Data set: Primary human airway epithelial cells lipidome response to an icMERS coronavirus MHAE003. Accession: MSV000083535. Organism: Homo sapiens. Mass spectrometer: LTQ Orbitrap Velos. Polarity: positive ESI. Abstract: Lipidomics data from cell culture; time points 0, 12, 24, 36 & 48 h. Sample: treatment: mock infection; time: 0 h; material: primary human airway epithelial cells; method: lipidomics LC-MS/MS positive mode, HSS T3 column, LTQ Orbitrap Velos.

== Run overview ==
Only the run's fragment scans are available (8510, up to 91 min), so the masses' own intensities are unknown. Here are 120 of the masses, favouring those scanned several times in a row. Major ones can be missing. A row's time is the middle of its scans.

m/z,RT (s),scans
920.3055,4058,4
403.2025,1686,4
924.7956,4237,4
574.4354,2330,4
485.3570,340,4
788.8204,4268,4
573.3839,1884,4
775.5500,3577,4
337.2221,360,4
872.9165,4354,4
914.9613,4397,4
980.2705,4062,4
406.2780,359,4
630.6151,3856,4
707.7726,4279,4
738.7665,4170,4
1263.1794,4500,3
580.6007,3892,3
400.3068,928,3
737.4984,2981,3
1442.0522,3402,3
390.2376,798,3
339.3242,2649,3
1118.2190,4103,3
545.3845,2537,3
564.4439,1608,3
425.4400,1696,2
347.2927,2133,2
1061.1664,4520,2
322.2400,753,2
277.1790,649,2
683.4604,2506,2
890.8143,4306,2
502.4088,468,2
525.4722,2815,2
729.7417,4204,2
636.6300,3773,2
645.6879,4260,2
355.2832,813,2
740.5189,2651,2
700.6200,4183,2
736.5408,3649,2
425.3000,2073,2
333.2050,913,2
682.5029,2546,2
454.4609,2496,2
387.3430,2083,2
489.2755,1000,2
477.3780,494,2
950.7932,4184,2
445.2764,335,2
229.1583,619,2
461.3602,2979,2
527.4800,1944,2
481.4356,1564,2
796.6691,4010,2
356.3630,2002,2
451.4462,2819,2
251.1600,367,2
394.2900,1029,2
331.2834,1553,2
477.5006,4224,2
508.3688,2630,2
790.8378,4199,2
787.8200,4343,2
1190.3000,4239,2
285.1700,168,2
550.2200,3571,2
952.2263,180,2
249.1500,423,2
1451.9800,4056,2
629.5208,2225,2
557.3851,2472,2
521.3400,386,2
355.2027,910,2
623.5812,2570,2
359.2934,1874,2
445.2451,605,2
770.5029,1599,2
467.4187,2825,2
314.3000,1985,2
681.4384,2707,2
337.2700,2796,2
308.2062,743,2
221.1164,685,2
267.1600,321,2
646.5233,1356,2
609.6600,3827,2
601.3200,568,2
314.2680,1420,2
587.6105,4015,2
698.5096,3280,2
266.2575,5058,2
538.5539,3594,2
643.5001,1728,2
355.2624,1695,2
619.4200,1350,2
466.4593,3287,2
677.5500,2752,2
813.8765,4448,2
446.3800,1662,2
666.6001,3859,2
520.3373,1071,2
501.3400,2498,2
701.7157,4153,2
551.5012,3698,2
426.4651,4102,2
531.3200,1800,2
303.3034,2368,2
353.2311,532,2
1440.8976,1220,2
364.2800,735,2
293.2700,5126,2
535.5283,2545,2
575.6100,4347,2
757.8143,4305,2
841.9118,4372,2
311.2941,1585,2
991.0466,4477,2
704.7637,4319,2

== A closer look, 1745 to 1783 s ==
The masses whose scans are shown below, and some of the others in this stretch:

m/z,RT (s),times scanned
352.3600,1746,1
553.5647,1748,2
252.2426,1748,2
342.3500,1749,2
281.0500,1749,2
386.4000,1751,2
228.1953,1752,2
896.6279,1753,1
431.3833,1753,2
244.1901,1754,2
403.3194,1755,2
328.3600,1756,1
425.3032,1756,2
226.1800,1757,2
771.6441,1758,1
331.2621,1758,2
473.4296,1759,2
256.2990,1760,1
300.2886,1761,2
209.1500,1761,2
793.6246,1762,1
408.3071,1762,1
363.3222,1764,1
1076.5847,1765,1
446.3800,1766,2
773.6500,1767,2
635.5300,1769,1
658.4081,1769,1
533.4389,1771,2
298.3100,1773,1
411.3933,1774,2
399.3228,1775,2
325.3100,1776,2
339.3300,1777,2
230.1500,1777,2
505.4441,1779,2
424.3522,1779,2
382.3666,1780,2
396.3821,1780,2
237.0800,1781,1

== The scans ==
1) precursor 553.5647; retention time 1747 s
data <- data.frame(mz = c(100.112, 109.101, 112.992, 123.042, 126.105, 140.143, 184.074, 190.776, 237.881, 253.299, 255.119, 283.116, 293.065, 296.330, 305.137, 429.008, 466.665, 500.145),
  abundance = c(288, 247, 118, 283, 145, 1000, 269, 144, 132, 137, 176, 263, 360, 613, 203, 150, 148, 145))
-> Low-mass fragments fit 140.143 C9H18N+, 109.101 C8H13+, 100.112 C6H14N+. No formula scored well. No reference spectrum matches.

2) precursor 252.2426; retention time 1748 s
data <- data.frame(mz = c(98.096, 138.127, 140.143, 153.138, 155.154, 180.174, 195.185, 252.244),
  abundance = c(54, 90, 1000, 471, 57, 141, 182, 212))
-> Ion C15H30N3+, likely [M+H]+ of C15H29N3; structure open.
Peaks: 98.096 C6H12N+ (loss of C9H18N2) | 138.127 C9H16N+ (loss of C6H14N2) | 140.143 C9H18N+ (loss of C6H12N2) | 153.138 C9H17N2+ (loss of C6H13N) | 155.154 C9H19N2+ (loss of C6H11N) | 180.174 C12H22N+ (loss of C3H8N2) | 195.185 C12H23N2+ (loss of C3H7N) | 252.244 precursor

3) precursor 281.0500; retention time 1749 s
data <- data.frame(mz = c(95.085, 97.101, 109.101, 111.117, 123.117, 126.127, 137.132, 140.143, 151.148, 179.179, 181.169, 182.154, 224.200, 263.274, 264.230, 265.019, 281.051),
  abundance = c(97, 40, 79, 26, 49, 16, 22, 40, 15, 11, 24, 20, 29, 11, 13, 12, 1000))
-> No formula scored well. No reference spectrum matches.

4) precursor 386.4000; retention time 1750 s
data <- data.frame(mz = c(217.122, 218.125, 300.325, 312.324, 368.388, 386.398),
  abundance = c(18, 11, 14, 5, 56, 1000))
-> Tentative composition C24H52NO2+.
Peaks: 300.325 C19H42NO+ (loss of C5H10O) | 312.324 C20H42NO+ (loss of C4H10O) | 368.388 C24H50NO+ (loss of H2O) | 386.398 precursor

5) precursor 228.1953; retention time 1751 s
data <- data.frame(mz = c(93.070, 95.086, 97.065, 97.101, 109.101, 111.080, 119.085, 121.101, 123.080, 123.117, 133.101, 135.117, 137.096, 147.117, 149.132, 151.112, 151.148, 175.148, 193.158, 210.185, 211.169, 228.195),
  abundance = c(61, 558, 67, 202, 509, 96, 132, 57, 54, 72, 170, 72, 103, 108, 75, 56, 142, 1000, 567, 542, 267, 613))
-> The ion is C13H26NO2+. Likely class: Fatty Acyls.
Peaks: 93.070 C7H9+ | 95.086 C7H11+ (loss of C6H15NO2) | 97.065 C6H9O+ (loss of C7H17NO) | 97.101 C7H13+ (loss of C6H13NO2) | 109.101 C8H13+ (loss of C5H13NO2) | 111.080 C7H11O+ (loss of C6H15NO) | 119.085 C9H11+ | 121.101 C9H13+ | 123.080 C8H11O+ | 123.117 C9H15+ (loss of C4H11NO2) | 133.101 C10H13+ | 135.117 C10H15+ | 147.117 C11H15+ | 149.132 C11H17+ | 151.112 C10H15O+ | 151.148 C11H19+ (loss of C2H7NO2) | 175.148 C13H19+ (loss of 2 H2O + NH3) | 193.158 C13H21O+ (loss of H2O + NH3) | 210.185 C13H24NO+ (loss of H2O) | 211.169 C13H23O2+ (loss of NH3) | 228.195 precursor

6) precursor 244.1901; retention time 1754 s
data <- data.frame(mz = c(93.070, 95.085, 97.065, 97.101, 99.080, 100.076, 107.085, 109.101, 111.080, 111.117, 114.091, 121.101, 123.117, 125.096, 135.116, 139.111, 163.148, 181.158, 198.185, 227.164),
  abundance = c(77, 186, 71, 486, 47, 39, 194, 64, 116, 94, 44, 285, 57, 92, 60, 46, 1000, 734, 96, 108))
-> The ion is C13H26NO3+.
Peaks: 93.070 C7H9+ | 95.085 C7H11+ (loss of C6H15NO3) | 97.065 C6H9O+ (loss of C7H17NO2) | 97.101 C7H13+ (loss of C6H13NO3) | 99.080 C6H11O+ (loss of C7H15NO2) | 107.085 C8H11+ | 109.101 C8H13+ (loss of C5H13NO3) | 111.080 C7H11O+ (loss of C6H15NO2) | 111.117 C8H15+ (loss of C5H11NO3) | 114.091 C6H12NO+ (loss of C7H14O2) | 121.101 C9H13+ | 123.117 C9H15+ (loss of C4H11NO3) | 125.096 C8H13O+ (loss of C5H13NO2) | 135.116 C10H15+ | 139.111 C9H15O+ (loss of C4H11NO2) | 163.148 C12H19+ | 181.158 C12H21O+ (loss of CH5NO2) | 198.185 C12H24NO+ (loss of CH2O2) | 227.164 C13H23O3+ (loss of NH3)

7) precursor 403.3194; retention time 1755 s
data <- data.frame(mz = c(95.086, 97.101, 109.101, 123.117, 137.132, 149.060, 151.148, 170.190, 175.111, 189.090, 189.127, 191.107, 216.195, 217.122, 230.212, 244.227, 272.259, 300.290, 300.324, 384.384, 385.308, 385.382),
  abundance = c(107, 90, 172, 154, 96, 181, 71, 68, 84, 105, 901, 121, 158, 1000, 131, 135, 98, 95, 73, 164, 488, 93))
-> Tentative composition C26H43O3+.
Peaks: 95.086 C7H11+ | 97.101 C7H13+ | 109.101 C8H13+ | 123.117 C9H15+ | 137.132 C10H17+ | 149.060 C9H9O2+ | 151.148 C11H19+ | 175.111 C12H15O+ | 189.090 C12H13O2+ | 189.127 C13H17O+ | 191.107 C12H15O2+ | 217.122 C14H17O2+ (loss of C12H26O) | 385.308 C26H41O2+ (loss of H2O)

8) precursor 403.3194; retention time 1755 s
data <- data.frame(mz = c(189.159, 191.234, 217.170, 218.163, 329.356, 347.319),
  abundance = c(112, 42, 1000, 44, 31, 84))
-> Tentative composition C26H43O3+. This scan alone may not settle the call. Some main peaks are unassigned, so the spectrum may be mixed.

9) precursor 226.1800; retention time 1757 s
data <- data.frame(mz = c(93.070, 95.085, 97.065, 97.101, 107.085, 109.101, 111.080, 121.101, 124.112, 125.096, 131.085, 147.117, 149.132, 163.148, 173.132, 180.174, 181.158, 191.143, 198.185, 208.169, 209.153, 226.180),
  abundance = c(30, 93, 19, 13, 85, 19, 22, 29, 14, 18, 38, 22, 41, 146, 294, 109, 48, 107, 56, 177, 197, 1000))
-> The ion is C13H24NO2+.
Peaks: 93.070 C7H9+ (loss of C6H15NO2) | 95.085 C7H11+ (loss of C6H13NO2) | 97.065 C6H9O+ (loss of C7H15NO) | 97.101 C7H13+ (loss of C6H11NO2) | 107.085 C8H11+ (loss of C5H13NO2) | 109.101 C8H13+ (loss of C5H11NO2) | 111.080 C7H11O+ (loss of C6H13NO) | 121.101 C9H13+ (loss of C4H11NO2) | 124.112 C8H14N+ (loss of C5H10O2) | 125.096 C8H13O+ (loss of C5H11NO) | 131.085 C10H11+ | 147.117 C11H15+ | 149.132 C11H17+ (loss of C2H7NO2) | 163.148 C12H19+ (loss of CH5NO2) | 173.132 C13H17+ (loss of 2 H2O + NH3) | 180.174 C12H22N+ (loss of CH2O2) | 181.158 C12H21O+ (loss of CH3NO) | 191.143 C13H19O+ (loss of H2O + NH3) | 198.185 C12H24NO+ (loss of CO) | 208.169 C13H22NO+ (loss of H2O) | 209.153 C13H21O2+ (loss of NH3) | 226.180 precursor

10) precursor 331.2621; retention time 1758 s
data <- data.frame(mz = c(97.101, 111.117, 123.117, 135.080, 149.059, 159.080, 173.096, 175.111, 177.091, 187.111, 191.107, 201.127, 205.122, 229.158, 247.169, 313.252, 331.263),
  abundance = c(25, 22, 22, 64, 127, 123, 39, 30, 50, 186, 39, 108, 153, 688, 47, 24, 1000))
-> The ion is C22H35O2+.
Peaks: 135.080 C9H11O+ (loss of C13H24O) | 149.059 C9H9O2+ (loss of C13H26) | 159.080 C11H11O+ (loss of C11H24O) | 173.096 C12H13O+ (loss of C10H22O) | 175.111 C12H15O+ (loss of C10H20O) | 177.091 C11H13O2+ (loss of C11H22) | 187.111 C13H15O+ (loss of C9H20O) | 191.107 C12H15O2+ (loss of C10H20) | 201.127 C14H17O+ (loss of C8H18O) | 205.122 C13H17O2+ (loss of C9H18) | 229.158 C16H21O+ (loss of C6H14O) | 247.169 C16H23O2+ (loss of C6H12) | 331.263 precursor

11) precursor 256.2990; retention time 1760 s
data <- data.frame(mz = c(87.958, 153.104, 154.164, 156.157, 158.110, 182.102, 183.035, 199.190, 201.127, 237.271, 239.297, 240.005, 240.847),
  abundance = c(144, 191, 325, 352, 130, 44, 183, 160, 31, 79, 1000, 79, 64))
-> Tentative composition C17H38N+. Some main peaks are unassigned, so the spectrum may be mixed.

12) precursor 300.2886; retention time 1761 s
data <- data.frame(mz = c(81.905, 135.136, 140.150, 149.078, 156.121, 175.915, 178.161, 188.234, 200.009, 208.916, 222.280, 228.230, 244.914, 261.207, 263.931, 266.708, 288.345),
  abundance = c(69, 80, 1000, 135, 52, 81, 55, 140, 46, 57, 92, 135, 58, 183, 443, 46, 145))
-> The ion is C18H38NO2+. Some main peaks are unassigned, so the spectrum may be mixed.

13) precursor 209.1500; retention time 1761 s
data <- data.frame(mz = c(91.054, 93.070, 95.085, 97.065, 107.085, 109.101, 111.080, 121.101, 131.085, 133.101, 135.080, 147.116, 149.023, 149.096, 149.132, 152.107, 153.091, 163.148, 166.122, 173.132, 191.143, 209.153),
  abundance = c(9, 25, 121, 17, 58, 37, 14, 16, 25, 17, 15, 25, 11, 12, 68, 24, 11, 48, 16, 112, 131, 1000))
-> The ion is C13H21O2+.
Peaks: 91.054 C7H7+ (loss of C6H14O2) | 93.070 C7H9+ (loss of C6H12O2) | 95.085 C7H11+ (loss of C6H10O2) | 97.065 C6H9O+ (loss of C7H12O) | 107.085 C8H11+ (loss of C5H10O2) | 109.101 C8H13+ (loss of C5H8O2) | 111.080 C7H11O+ (loss of C6H10O) | 121.101 C9H13+ (loss of C4H8O2) | 131.085 C10H11+ | 133.101 C10H13+ (loss of C3H8O2) | 135.080 C9H11O+ (loss of C4H10O) | 147.116 C11H15+ (loss of C2H6O2) | 149.096 C10H13O+ (loss of C3H8O) | 149.132 C11H17+ (loss of C2H4O2) | 153.091 C9H13O2+ (loss of C4H8) | 163.148 C12H19+ (loss of CH2O2) | 173.132 C13H17+ (loss of 2 H2O) | 191.143 C13H19O+ (loss of H2O) | 209.153 precursor

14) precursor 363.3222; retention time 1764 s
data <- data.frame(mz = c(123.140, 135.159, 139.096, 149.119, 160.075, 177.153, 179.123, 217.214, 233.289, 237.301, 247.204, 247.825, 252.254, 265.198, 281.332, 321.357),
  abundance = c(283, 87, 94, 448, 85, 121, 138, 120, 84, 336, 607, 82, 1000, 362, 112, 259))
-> Tentative composition C22H44NaO2+. Another ion of the same compound would help confirm this. Some main peaks are unassigned, so the spectrum may be mixed.

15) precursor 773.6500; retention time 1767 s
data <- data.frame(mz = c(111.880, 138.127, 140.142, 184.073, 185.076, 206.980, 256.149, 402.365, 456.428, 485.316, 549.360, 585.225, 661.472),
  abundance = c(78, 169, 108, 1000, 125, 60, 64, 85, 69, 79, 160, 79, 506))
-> Level 3: SM 39:1;O2 | C44H89N2O6P | [M+H]+.
Peaks: 138.127 C9H16N+ | 184.073 C5H15NO4P+

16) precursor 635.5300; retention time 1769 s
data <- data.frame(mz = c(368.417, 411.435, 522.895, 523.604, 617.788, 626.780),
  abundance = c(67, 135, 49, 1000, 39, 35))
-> Reads as inorganic or metal-containing ion.

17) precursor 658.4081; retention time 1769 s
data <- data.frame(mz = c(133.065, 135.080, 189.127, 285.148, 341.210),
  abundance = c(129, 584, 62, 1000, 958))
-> Ion C41H56NO6+, likely [M+NH4]+ of C41H52O6; structure open. Likely class: Benzene and substituted derivatives.
Candidates for C41H52O6 [M+NH4]+, with the chance of each: CC(C)(C)c1ccc(OCC(O)COc2ccc(C(C)(C)c3ccc(OCC(O)COc4ccc(C(C)(C)C)cc4)cc3)cc2)cc1 (in silico), p=22% | not listed, p=78%
Peaks: 133.065 C9H9O+ | 135.080 C9H11O+ | 189.127 C13H17O+ | 285.148 C18H21O3+ | 341.210 C22H29O3+

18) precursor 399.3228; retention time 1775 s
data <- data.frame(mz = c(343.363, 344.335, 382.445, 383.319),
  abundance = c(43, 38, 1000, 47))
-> Tentative composition C27H43O2+. This scan alone may not settle the call. Some main peaks are unassigned, so the spectrum may be mixed.

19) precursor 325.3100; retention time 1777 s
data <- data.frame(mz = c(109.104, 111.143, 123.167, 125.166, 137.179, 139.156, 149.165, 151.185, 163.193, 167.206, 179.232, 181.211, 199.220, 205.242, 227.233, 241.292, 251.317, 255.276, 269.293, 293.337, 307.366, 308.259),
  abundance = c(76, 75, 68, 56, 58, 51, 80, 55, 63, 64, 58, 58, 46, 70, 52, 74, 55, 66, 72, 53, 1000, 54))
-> The ion is C21H41O2+. This scan alone may not settle the call. Some main peaks are unassigned, so the spectrum may be mixed.

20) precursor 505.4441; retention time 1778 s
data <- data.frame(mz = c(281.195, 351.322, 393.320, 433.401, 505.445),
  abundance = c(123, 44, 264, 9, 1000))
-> Tentative formulas, best first: C29H61O6+ 0.50. Top candidate: [M+H]+ of C29H60O6. If C29H61O6+: fragment formulas: 393.320 C21H45O6+, 281.195 C13H29O6+. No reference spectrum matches.

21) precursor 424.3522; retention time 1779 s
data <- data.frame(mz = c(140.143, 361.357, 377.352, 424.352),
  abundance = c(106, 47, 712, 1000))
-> Low-mass fragments fit 140.143 C9H18N+. Tentative formulas, best first: C24H46N3O3+ 0.41. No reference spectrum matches.

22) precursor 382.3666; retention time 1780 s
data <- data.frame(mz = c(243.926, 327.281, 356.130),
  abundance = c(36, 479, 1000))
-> Tentative composition C24H48NO2+. This scan alone may not settle the call. Some main peaks are unassigned, so the spectrum may be mixed.

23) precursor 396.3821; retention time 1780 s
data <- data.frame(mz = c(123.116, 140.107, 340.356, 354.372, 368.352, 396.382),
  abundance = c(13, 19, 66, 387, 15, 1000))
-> The ion is C25H50NO2+.
Peaks: 140.107 C8H14NO+ | 340.356 C22H46NO+ (loss of C3H4O) | 354.372 C23H48NO+ (loss of C2H2O) | 396.382 precursor

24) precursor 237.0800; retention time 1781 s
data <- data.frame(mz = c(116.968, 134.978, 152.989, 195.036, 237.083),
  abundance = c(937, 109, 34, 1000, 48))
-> Reads as inorganic or metal-containing ion.

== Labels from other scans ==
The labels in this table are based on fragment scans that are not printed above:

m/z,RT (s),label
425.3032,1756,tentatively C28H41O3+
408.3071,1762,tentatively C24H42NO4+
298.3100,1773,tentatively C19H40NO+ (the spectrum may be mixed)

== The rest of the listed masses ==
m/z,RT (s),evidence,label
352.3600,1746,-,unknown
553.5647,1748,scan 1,unknown
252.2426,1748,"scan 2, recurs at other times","probably C15H29N3 [M+H]+ (perhaps background, or a peak's tail)"
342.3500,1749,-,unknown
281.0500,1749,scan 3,unknown
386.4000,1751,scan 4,tentatively C24H52NO2+
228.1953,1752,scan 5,C13H26NO2+
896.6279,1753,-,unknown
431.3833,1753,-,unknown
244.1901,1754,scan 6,C13H26NO3+
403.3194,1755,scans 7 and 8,tentatively C26H43O3+
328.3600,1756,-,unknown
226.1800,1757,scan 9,C13H24NO2+
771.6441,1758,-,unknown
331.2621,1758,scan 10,C22H35O2+
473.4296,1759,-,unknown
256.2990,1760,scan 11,tentatively C17H38N+ (the spectrum may be mixed)
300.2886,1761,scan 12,probably C18H38NO2+ (the spectrum may be mixed)
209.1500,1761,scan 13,C13H21O2+
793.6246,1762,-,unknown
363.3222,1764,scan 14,tentatively C22H44NaO2+ (the spectrum may be mixed)
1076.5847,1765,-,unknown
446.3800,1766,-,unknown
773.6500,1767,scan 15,"SM 39:1;O2, C44H89N2O6P [M+H]+"
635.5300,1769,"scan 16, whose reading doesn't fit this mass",unknown
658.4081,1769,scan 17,probably C41H52O6 [M+NH4]+
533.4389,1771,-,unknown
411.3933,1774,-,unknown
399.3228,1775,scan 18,tentatively C27H43O2+ (the spectrum may be mixed)
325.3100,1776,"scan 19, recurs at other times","probably C21H41O2+ (the spectrum may be mixed) (perhaps background, or a peak's tail)"
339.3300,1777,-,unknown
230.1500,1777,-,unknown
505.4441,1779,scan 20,unknown
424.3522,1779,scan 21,unknown
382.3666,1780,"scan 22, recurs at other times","tentatively C24H48NO2+ (the spectrum may be mixed) (perhaps background, or a peak's tail)"
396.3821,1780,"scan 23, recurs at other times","C25H50NO2+ (perhaps background, or a peak's tail)"
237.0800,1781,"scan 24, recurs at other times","probably an inorganic or metal-containing ion (perhaps background, or a peak's tail)"